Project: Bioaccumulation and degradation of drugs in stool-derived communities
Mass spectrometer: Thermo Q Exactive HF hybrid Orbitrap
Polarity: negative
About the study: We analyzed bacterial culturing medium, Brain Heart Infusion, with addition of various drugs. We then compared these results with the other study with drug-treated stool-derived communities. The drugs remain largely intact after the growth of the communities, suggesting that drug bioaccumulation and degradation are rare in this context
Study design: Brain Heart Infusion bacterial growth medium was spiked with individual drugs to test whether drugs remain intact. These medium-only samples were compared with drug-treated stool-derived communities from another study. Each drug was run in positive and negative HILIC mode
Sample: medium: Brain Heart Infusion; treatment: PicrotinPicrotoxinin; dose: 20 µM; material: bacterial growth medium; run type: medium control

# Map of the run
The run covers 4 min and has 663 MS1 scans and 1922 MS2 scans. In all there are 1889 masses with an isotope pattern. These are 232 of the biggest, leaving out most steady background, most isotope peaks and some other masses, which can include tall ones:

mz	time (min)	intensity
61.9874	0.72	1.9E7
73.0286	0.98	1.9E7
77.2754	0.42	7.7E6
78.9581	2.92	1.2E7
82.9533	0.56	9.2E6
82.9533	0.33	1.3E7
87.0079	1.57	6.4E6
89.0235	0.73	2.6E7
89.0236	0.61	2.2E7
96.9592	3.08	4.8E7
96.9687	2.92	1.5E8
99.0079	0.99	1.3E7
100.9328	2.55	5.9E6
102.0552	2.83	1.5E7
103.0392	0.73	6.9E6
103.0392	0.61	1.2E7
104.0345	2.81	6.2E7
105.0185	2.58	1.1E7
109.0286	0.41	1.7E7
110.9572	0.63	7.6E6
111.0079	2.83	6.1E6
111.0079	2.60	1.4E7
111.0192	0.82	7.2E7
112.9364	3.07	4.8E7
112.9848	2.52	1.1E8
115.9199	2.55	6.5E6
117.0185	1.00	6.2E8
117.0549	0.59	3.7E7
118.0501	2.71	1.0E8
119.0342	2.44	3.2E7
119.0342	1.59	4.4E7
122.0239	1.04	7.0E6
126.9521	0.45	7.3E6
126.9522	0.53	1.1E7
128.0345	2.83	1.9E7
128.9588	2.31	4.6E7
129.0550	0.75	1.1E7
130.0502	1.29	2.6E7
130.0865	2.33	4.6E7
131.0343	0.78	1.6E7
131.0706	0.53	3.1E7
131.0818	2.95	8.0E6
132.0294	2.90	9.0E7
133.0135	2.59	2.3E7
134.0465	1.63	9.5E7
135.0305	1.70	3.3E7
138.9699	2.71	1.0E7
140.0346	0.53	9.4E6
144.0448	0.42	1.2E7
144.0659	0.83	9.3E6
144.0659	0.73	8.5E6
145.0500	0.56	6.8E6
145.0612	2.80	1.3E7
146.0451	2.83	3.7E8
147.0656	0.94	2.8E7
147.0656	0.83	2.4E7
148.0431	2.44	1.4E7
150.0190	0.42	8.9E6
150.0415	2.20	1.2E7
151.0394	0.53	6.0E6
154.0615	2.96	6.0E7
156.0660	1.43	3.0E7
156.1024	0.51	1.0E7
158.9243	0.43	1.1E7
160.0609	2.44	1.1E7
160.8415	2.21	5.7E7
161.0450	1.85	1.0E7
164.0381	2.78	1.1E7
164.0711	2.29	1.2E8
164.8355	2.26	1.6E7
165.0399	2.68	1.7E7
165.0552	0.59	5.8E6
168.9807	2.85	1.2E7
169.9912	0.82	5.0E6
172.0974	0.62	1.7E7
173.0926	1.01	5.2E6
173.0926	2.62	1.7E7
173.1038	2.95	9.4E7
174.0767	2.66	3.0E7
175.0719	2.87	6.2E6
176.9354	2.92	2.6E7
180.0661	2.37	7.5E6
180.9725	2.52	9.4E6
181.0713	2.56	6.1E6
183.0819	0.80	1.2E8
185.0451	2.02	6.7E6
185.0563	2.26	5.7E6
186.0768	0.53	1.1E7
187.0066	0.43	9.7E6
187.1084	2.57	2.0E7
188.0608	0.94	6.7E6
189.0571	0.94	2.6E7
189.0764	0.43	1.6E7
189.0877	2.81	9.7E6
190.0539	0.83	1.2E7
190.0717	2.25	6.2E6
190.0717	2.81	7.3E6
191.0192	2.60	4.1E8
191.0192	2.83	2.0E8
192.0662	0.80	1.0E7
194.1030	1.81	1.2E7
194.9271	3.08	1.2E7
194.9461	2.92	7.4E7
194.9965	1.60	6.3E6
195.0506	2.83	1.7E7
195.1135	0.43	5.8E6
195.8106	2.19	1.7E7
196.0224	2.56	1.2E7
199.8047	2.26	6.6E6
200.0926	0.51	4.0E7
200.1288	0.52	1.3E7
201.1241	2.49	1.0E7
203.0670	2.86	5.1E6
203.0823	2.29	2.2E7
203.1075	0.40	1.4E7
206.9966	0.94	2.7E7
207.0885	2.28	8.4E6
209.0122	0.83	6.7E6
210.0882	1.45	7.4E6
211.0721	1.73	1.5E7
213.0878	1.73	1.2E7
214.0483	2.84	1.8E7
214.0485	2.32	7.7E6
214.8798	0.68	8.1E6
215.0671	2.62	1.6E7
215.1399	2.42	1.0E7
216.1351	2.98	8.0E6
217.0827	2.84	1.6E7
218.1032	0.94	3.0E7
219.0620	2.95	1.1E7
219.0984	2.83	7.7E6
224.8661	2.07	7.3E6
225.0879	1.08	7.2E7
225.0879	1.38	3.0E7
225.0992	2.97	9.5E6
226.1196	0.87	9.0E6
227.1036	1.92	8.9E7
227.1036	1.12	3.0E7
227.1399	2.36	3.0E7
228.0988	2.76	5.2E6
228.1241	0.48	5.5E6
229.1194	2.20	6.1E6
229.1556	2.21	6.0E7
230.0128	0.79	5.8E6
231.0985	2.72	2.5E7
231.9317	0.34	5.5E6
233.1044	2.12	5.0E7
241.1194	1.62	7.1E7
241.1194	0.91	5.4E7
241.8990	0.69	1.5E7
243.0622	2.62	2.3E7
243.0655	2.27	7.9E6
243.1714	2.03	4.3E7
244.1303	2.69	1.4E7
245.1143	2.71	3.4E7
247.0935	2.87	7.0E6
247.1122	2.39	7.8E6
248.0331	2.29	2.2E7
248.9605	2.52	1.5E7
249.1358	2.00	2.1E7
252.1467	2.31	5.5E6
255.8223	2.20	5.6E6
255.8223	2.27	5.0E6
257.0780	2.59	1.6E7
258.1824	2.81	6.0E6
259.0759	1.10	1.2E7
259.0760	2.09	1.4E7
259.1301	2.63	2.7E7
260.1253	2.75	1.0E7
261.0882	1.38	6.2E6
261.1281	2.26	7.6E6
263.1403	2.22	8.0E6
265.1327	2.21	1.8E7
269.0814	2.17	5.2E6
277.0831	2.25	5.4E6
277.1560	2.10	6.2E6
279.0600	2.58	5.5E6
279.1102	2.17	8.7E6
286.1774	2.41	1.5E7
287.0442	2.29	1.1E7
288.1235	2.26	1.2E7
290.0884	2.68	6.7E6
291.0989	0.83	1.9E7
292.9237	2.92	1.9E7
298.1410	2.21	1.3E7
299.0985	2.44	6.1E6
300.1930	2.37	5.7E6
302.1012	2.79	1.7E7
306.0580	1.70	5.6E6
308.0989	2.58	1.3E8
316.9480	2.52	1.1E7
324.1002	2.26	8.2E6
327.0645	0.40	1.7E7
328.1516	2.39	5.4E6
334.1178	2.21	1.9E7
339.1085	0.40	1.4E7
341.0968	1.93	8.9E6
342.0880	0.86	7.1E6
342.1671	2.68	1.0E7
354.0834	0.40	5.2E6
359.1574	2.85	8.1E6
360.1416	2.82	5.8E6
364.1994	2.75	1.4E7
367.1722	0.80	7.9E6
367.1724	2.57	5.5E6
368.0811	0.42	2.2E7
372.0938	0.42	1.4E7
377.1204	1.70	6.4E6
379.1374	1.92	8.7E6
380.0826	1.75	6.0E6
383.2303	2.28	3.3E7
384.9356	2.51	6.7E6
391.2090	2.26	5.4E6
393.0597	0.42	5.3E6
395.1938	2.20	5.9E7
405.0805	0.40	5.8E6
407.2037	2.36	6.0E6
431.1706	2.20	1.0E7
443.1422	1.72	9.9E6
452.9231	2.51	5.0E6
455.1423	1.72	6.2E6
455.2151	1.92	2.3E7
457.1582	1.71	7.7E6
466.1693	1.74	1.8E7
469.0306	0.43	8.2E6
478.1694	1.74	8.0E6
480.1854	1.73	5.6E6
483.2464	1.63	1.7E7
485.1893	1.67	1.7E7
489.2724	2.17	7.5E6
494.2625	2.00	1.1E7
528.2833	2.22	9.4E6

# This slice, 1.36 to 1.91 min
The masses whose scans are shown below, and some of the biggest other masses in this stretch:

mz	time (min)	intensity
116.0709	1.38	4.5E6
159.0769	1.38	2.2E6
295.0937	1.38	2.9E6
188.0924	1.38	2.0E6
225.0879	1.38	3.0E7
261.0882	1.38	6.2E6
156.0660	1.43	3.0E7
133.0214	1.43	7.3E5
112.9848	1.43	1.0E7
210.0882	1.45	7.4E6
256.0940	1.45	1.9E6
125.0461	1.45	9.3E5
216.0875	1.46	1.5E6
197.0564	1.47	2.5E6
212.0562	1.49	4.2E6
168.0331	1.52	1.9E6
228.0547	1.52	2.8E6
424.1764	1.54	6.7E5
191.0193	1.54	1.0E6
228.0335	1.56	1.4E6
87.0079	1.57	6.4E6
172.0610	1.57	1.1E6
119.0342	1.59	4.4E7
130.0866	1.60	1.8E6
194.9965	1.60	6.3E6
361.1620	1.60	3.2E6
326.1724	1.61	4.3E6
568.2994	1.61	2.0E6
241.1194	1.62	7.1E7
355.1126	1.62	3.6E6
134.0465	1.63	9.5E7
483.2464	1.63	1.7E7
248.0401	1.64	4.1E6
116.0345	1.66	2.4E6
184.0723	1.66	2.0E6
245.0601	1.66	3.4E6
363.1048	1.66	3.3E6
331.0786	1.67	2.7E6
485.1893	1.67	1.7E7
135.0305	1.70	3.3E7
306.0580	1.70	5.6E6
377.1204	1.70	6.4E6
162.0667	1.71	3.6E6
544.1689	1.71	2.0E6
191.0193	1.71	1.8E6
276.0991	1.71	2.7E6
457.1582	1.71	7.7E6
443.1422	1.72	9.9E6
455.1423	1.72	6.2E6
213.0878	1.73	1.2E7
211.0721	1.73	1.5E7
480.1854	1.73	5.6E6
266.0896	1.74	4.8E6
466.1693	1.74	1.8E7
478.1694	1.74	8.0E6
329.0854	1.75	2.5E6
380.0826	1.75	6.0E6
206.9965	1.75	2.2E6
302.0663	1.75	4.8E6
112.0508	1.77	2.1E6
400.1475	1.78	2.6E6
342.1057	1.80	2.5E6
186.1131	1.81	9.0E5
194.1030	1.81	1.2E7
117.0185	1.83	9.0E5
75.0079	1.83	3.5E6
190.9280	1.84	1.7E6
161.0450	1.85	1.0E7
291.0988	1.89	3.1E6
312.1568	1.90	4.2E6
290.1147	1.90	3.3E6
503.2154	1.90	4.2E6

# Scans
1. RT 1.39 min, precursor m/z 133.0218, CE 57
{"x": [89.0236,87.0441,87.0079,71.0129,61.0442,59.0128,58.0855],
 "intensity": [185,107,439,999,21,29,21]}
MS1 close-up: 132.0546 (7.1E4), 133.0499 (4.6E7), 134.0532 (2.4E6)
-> No formula scored well. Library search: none. The spectrum may be mixed.

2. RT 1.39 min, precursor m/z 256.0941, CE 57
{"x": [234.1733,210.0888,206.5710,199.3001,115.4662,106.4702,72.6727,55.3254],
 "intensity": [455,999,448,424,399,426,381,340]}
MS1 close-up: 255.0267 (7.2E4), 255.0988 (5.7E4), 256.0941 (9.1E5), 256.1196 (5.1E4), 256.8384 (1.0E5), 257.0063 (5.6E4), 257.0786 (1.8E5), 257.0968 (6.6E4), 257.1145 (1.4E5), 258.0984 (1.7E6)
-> The ion is C10H14N3O5-. Another ion of the same compound would help confirm this. Some main peaks are unassigned, so the spectrum may be mixed.

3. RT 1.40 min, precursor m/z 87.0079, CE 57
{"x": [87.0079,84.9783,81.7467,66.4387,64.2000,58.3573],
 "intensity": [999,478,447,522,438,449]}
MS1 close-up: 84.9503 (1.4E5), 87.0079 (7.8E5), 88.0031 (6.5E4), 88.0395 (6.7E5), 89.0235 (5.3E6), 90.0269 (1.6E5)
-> The ion is C3H3O3-. Possibly formed in the source. Some main peaks are unassigned, so the spectrum may be mixed.

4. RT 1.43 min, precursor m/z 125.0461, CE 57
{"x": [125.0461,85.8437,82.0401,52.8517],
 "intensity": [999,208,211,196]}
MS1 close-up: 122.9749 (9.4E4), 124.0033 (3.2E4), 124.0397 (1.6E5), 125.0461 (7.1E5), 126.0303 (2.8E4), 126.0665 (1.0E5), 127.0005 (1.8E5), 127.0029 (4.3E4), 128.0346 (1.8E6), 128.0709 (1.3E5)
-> The ion is C4H5N4O-. A better scan would help confirm this.

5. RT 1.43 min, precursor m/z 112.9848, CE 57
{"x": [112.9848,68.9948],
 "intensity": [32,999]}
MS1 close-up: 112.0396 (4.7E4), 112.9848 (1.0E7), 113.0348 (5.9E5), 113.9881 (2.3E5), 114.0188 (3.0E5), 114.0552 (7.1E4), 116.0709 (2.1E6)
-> Likely Trifluoroacetic acid, O=C(O)C(F)(F)F (C2HF3O2, [M-H]-). Estimated probability 0.77. Likely class: Carboxylic acids and derivatives. A better scan would help confirm this.
Peaks:
112.9848: precursor
68.9948: CF3- (CO2 lost)
Ranked candidates for C2HF3O2 [M-H]-:
Trifluoroacetic acid, O=C(O)C(F)(F)F, p=0.77
none of these, p=0.23

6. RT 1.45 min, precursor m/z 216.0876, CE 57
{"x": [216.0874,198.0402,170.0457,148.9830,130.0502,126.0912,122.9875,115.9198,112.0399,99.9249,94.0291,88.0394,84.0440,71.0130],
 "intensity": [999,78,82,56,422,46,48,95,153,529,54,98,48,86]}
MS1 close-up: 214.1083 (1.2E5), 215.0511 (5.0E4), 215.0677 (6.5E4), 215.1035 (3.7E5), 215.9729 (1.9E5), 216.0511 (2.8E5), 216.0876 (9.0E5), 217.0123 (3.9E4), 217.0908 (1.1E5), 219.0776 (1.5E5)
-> Tentative composition C9H14NO5-. Estimated probability 0.82.
Peaks:
216.0874: precursor
170.0457: C7H8NO4- (C2H6O lost)
130.0502: C5H8NO3- (C4H6O2 lost)
126.0912: C7H12NO- (C2H2O4 lost)
112.0399: C5H6NO2- (C4H8O3 lost)
94.0291: C5H4NO- (C4H10O4 lost)
88.0394: C3H6NO2- (C6H8O3 lost)
84.0440: C4H6NO- (C5H8O4 lost)
71.0130: C3H3O2- (C6H11NO3 lost)

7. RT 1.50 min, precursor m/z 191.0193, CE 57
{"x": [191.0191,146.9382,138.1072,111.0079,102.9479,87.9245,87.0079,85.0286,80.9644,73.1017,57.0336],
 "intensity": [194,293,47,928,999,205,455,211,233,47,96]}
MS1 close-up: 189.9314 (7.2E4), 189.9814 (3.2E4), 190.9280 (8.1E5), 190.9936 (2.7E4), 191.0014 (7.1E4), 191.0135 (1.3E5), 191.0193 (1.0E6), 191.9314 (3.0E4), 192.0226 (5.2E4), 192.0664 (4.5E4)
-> Likely Citric acid, O=C(O)CC(O)(CC(=O)O)C(=O)O (C6H8O7, [M-H]-). The spectrum may be mixed.

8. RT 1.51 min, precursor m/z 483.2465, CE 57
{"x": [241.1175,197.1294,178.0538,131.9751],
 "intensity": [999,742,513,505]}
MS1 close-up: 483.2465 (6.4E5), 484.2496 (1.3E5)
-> C22H35N4O8-; most likely C11H18N2O4 as [2M-H]-. No structure assigned. Another ion of the same compound would help confirm this. Estimated probability 0.78.
Peaks:
241.1175: C11H17N2O4-
197.1294: C10H17N2O2-

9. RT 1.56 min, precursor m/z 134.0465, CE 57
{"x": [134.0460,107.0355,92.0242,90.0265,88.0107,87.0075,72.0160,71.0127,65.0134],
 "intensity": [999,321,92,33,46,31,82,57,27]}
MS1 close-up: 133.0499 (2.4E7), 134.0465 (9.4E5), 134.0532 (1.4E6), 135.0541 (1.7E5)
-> The ion is C5H4N5-. A better scan would help confirm this. Estimated probability 0.98. The spectrum may be mixed.
Peaks:
134.0460: precursor
107.0355: C4H3N4- (HCN lost)
92.0242: C4H2N3- (CH2N2 lost)
65.0134: C3HN2- (C2H3N3 lost)

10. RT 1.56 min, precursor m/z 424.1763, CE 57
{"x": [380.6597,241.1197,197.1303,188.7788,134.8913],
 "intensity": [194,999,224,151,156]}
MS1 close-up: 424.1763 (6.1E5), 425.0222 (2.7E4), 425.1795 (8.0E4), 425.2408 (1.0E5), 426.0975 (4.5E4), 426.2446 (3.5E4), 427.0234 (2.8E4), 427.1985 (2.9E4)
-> Candidate ion formulas, none certain: C24H26NO6-, score 0.24. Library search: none.

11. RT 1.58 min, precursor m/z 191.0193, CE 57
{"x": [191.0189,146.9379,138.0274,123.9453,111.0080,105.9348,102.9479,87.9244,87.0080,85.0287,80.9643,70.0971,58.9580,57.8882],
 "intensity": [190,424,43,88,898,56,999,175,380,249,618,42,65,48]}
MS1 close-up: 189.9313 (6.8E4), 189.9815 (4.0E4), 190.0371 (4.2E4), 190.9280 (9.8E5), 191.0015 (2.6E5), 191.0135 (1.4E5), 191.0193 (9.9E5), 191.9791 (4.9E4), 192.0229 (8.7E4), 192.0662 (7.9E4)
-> Likely Citric acid, O=C(O)CC(O)(CC(=O)O)C(=O)O (C6H8O7, [M-H]-). Some main peaks are unassigned, so the spectrum may be mixed. The spectrum may be mixed.

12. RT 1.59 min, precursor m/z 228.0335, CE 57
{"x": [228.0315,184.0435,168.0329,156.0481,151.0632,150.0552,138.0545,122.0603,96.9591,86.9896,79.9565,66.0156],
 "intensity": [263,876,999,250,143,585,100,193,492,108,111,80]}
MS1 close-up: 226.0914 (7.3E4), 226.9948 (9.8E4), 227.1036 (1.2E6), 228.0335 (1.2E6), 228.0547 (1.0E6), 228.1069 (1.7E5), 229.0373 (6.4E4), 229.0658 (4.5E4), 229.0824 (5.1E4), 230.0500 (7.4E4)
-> C9H10NO4S-; most likely C9H11NO4S as [M-H]-. No structure assigned. Estimated probability 0.74.
Peaks:
228.0315: precursor
184.0435: C8H10NO2S- (CO2 lost)
156.0481: C7H10NOS- (C2O3 lost)
150.0552: C8H8NO2- (CH2O2S lost)
138.0545: C7H8NO2- (C2H2O2S lost)
122.0603: C7H8NO- (C2H2O3S lost)
96.9591: HO4S- (C9H9N lost)
86.9896: C3H3OS- (C6H7NO3 lost)

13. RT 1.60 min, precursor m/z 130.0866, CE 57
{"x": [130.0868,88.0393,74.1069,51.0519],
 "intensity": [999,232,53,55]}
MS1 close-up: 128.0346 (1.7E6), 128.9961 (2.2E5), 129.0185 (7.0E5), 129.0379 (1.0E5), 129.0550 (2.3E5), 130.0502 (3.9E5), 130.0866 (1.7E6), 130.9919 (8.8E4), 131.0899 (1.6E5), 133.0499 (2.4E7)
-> C6H12NO2-; most likely C6H13NO2 as [M-H]-. No structure assigned. Estimated probability 0.88.
Peaks:
130.0868: precursor
88.0393: C3H6NO2- (C3H6 lost)
Ranked candidates for C6H13NO2 [M-H]-:
2-[methyl(propan-2-yl)amino]acetic acid, CC(C)N(C)CC(=O)O, p=0.13
none of these, p=0.87

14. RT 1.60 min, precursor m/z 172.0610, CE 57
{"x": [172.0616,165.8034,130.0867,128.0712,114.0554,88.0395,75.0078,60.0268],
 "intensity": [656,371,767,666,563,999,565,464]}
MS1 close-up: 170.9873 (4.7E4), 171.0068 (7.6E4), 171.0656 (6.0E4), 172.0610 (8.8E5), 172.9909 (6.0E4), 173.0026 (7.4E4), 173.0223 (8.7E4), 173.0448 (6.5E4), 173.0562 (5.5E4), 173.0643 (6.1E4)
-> C7H10NO4-; most likely C7H11NO4 as [M-H]-. No structure assigned. Estimated probability 0.83.
Peaks:
172.0616: precursor
128.0712: C6H10NO2- (CO2 lost)
114.0554: C5H8NO2- (C2H2O2 lost)
88.0395: C3H6NO2- (C4H4O2 lost)
75.0078: C2H3O3- (C5H7NO lost)
Ranked candidates for C7H11NO4 [M-H]-:
5-carboxymethylproline, O=C(O)CC1CCC(C(=O)O)N1, p=0.14
2-(3-oxobutanoylamino)propanoic acid, CC(=O)CC(=O)NC(C)C(=O)O, p=0.04
none of these, p=0.82

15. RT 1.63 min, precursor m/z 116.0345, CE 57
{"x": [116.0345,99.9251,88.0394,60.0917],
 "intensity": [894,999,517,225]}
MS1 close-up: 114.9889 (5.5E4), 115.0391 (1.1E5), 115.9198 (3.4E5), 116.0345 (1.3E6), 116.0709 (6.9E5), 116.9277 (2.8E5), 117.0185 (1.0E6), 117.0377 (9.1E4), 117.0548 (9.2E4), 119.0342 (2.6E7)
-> The ion is C4H6NO3-. A better scan would help confirm this.

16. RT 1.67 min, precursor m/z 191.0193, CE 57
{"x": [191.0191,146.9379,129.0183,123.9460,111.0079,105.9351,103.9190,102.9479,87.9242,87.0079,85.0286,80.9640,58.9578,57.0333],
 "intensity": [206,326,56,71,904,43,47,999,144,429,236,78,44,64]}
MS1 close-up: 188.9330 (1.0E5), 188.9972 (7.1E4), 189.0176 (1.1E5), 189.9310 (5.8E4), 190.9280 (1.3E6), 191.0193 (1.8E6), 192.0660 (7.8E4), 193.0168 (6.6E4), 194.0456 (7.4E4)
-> Likely Citric acid, O=C(O)CC(O)(CC(=O)O)C(=O)O (C6H8O7, [M-H]-). Estimated probability 0.87. Likely class: Carboxylic acids and derivatives.
Peaks:
191.0191: precursor
129.0183: C5H5O4- (CH2O3 lost)
111.0079: C5H3O3- (CH4O4 lost)
87.0079: C3H3O3- (C3H4O4 lost)
85.0286: C4H5O2- (C2H2O5 lost)
57.0333: C3H5O- (C3H2O6 lost)
Ranked candidates for C6H8O7 [M-H]-:
Citric acid, O=C(O)CC(O)(CC(=O)O)C(=O)O, p=0.87
none of these, p=0.13

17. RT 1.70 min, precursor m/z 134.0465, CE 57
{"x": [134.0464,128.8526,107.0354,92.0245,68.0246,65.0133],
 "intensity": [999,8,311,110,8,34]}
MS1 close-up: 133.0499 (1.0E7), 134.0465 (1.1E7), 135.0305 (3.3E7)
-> [M-H]- of C5H5N5; best candidate, uncertain: Adenine, Nc1nc[nH]c2ncnc1-2. A better scan would help confirm this. Estimated probability 0.61.
Peaks:
134.0464: precursor
107.0354: C4H3N4- (HCN lost)
92.0245: C4H2N3- (CH2N2 lost)
65.0133: C3HN2- (C2H3N3 lost)
Ranked candidates for C5H5N5 [M-H]-:
Adenine, Nc1nc[nH]c2ncnc1-2, p=0.61
none of these, p=0.39

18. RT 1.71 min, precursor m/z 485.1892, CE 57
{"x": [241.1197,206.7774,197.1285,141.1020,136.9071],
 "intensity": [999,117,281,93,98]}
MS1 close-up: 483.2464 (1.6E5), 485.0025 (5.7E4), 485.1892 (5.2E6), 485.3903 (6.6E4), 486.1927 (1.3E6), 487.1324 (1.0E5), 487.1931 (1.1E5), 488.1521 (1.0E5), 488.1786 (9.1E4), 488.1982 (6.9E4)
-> Candidate ion formulas, none certain: C20H29N4O10-, score 0.08. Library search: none.

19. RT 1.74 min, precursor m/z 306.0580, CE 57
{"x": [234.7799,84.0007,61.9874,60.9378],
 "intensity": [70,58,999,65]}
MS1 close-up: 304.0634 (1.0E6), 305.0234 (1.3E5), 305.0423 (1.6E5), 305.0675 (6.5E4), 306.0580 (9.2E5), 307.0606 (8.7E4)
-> Reads as inorganic or metal-containing ion. Estimated probability 0.65.

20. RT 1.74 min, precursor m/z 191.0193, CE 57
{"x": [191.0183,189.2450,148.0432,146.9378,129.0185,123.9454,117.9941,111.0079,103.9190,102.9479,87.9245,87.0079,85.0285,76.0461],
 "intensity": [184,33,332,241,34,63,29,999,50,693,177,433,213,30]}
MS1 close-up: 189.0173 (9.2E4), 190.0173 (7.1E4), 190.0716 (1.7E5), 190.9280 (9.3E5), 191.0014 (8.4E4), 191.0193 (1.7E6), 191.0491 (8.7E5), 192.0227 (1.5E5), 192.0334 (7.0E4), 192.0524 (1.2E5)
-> Likely Citric acid, O=C(O)CC(O)(CC(=O)O)C(=O)O (C6H8O7, [M-H]-). Estimated probability 0.86. Likely class: Carboxylic acids and derivatives. The spectrum may be mixed.
Peaks:
191.0183: precursor
111.0079: C5H3O3- (CH4O4 lost)
87.0079: C3H3O3- (C3H4O4 lost)
85.0285: C4H5O2- (C2H2O5 lost)
Ranked candidates for C6H8O7 [M-H]-:
Citric acid, O=C(O)CC(O)(CC(=O)O)C(=O)O, p=0.86
none of these, p=0.14

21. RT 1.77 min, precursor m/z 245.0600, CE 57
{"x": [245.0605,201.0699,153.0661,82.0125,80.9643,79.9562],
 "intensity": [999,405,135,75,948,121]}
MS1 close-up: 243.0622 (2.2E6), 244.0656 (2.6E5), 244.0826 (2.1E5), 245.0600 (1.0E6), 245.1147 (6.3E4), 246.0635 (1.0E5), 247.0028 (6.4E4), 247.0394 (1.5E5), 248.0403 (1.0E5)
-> Precursor loses CO2 to 201.0699. Candidate ion formulas, none certain: C9H13N2O4S-, score 0.84. If right, neutral C9H14N2O4S, [M-H]-. Under C9H13N2O4S-: fragment formulas: 201.0699 C8H13N2O2S-, 153.0661 C7H9N2O2-, 80.9643 HO3S-. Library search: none.

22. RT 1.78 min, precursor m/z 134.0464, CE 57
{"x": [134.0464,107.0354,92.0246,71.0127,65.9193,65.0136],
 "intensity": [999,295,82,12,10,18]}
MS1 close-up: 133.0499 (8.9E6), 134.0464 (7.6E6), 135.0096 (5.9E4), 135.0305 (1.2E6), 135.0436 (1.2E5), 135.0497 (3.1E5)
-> Likely Adenine, Nc1nc[nH]c2ncnc1-2 (C5H5N5, [M-H]-). A better scan would help confirm this. Estimated probability 0.87.
Peaks:
134.0464: precursor
107.0354: C4H3N4- (HCN lost)
92.0246: C4H2N3- (CH2N2 lost)
65.0136: C3HN2- (C2H3N3 lost)
Ranked candidates for C5H5N5 [M-H]-:
Adenine, Nc1nc[nH]c2ncnc1-2, p=0.87
none of these, p=0.13

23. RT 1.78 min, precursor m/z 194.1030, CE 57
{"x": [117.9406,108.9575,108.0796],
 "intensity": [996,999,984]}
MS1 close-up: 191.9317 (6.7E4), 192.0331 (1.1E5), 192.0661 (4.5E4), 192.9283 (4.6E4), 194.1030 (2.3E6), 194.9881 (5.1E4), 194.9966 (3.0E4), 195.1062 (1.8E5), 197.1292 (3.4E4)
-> Tentative composition C7H16NO5-.

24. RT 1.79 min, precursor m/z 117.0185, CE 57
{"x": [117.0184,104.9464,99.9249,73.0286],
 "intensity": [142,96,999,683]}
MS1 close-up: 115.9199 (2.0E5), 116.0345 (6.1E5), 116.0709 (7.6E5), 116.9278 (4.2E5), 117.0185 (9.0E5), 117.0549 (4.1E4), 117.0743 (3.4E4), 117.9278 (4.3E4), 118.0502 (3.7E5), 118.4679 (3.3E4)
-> Tentative composition C4H5O4-.

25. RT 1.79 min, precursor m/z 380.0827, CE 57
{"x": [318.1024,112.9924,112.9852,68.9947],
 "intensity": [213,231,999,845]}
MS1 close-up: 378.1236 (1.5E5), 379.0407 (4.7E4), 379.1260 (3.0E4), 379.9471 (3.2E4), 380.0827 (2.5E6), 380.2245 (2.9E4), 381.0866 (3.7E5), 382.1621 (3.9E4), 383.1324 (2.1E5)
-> Likely Adenosine, Nc1ncnc2c1ncn2C1OC(CO)C(O)C1O (C10H13N5O4, [M+CF3COO]-). Another ion of the same compound would help confirm this. Estimated probability 0.73.
Peaks:
112.9852: C2F3O2-
68.9947: CF3-

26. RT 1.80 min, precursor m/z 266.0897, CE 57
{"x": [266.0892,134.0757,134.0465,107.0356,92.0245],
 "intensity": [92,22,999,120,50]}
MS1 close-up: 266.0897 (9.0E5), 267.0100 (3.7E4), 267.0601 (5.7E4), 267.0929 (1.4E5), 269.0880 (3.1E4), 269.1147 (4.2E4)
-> Comes out with scan 25, and together they fit one molecule, C10H13N5O4, as [M+CF3COO]- there and [M-H]- here. Likely Adenosine, Nc1ncnc2c1ncn2C1OC(CO)C(O)C1O (C10H13N5O4, [M-H]-). Estimated probability 0.78.
Peaks:
266.0892: precursor
134.0465: C5H4N5- deprotonated adenine
92.0245: C4H2N3- (C6H10N2O4 lost)
Ranked candidates for C10H13N5O4 [M-H]-:
Adenosine, Nc1ncnc2c1ncn2C1OC(CO)C(O)C1O, p=0.78
none of these, p=0.22

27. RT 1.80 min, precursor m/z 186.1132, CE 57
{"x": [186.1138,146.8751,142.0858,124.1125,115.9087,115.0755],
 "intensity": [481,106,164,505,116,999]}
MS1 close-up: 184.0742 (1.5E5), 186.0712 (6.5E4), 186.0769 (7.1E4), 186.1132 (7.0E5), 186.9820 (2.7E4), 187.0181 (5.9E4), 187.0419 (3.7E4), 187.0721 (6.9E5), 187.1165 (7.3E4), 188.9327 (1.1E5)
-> C9H16NO3-; most likely C9H17NO3 as [M-H]-. No structure assigned. Estimated probability 0.98. Likely class: Carboxylic acids and derivatives.
Peaks:
186.1138: precursor
142.0858: C7H12NO2- (C2H4O lost)
124.1125: C8H14N- (CH2O3 lost)
115.0755: C6H11O2- (C3H5NO lost)
Ranked candidates for C9H17NO3 [M-H]-:
4-methyl-2-(2-oxopropylamino)pentanoic acid, CC(=O)CNC(CC(C)C)C(=O)O, p=0.50
3-methyl-2-(2-oxopropylamino)pentanoic acid, CCC(C)C(NCC(C)=O)C(=O)O, p=0.05
none of these, p=0.45

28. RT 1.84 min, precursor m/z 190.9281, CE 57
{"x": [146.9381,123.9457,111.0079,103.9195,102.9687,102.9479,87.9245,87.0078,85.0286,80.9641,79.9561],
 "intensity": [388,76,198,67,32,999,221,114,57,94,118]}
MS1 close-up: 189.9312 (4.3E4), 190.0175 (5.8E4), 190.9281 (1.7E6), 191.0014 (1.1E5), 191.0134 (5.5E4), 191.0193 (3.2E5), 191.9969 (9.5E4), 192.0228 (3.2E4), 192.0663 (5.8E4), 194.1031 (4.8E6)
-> Reads as inorganic or metal-containing ion. Estimated probability 0.80.

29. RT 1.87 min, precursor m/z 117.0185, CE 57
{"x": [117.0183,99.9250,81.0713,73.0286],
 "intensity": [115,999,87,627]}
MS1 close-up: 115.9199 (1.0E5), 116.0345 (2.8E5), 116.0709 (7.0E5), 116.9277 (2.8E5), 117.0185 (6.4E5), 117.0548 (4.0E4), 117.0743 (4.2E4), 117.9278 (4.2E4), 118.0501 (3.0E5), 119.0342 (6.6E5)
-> Tentative composition C4H5O4-.

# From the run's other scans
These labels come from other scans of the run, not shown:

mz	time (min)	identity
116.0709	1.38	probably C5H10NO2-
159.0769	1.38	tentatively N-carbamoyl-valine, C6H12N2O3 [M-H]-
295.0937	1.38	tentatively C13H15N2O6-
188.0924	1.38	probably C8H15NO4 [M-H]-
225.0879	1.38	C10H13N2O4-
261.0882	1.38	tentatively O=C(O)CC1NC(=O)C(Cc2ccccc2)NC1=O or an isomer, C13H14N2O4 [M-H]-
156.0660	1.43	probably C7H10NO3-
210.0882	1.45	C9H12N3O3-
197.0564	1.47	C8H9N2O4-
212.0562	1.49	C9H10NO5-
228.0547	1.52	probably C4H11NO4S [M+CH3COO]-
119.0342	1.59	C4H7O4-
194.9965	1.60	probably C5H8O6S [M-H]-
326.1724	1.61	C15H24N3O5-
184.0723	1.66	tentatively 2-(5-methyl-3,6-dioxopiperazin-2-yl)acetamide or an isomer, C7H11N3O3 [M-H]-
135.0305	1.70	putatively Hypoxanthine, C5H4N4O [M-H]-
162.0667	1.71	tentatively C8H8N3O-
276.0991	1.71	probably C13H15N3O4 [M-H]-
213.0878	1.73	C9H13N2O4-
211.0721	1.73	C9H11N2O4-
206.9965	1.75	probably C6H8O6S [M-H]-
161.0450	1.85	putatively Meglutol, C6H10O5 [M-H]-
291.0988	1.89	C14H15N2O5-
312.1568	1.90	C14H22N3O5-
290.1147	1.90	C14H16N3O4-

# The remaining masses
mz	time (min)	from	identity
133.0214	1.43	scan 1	unknown
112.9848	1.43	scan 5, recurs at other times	likely Trifluoroacetic acid, C2HF3O2 [M-H]-, usually a lab contaminant (perhaps background, or a peak's tail)
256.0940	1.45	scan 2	probably C10H14N3O5- (the spectrum may be mixed)
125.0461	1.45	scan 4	probably C4H5N4O-
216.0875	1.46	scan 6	tentatively C9H14NO5-
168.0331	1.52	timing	probably [M-H]- of the molecule that gives 228.0547 (C4H11NO4S)
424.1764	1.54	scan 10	unknown
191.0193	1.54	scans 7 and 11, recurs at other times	likely Citric acid, C6H8O7 [M-H]- (the spectrum may be mixed) (perhaps background, or a peak's tail)
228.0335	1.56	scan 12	probably C9H11NO4S [M-H]-
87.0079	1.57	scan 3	probably C3H3O3- (the spectrum may be mixed)
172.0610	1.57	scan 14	probably C7H11NO4 [M-H]-
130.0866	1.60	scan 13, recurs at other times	probably C6H13NO2 [M-H]- (perhaps background, or a peak's tail)
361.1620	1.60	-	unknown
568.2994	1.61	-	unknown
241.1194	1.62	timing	probably [M-H]- of the molecule that gives 483.2464 (C11H18N2O4)
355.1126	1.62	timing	probably [M+CF3COO]- of the molecule that gives 483.2464 (C11H18N2O4)
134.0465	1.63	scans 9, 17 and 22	likely Adenine, C5H5N5 [M-H]-
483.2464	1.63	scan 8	probably C11H18N2O4 [2M-H]-
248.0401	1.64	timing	probably [M+CF3COO]- of the molecule that gives 134.0465 (likely Adenine)
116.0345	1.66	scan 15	probably C4H6NO3-
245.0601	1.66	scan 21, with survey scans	probably an isotope peak of 243.0622
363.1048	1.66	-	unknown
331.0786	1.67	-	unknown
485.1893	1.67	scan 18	unknown
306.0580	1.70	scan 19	probably an inorganic or metal-containing ion
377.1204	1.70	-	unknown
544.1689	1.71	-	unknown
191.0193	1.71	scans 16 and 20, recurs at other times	likely Citric acid, C6H8O7 [M-H]- (perhaps background, or a peak's tail)
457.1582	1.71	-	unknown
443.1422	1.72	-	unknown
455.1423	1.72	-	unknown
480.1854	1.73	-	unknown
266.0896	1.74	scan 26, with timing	probably [M-H]- of the molecule that gives 380.0826 (likely Adenosine)
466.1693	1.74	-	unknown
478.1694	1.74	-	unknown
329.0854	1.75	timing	probably [M+NO3]- of the molecule that gives 380.0826 (likely Adenosine)
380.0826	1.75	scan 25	likely Adenosine, C10H13N5O4 [M+CF3COO]-
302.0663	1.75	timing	probably [M+Cl]- of the molecule that gives 380.0826 (likely Adenosine)
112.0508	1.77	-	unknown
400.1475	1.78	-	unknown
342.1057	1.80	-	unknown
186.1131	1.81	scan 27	probably C9H17NO3 [M-H]-
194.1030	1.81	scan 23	tentatively C7H16NO5-
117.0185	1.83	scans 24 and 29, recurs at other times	tentatively C4H5O4- (perhaps background, or a peak's tail)
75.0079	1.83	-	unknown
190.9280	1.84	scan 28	probably an inorganic or metal-containing ion
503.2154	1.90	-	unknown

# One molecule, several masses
- At 1.52 min, 2 masses probably come from one molecule, C4H11NO4S: 228.0547 [M+CH3COO]- and 168.0331 [M-H]-.
- At 1.63 min, 2 masses probably come from one molecule, likely Adenine (C5H5N5): 134.0465 [M-H]- and 248.0401 [M+CF3COO]-.
- At 1.63 min, 3 masses probably come from one molecule, C11H18N2O4: 483.2464 [2M-H]-, 241.1194 [M-H]- and 355.1126 [M+CF3COO]-.
- At 1.75 min, 4 masses probably come from one molecule, likely Adenosine (C10H13N5O4): 380.0826 [M+CF3COO]-, 266.0896 [M-H]-, 302.0663 [M+Cl]- and 329.0854 [M+NO3]-.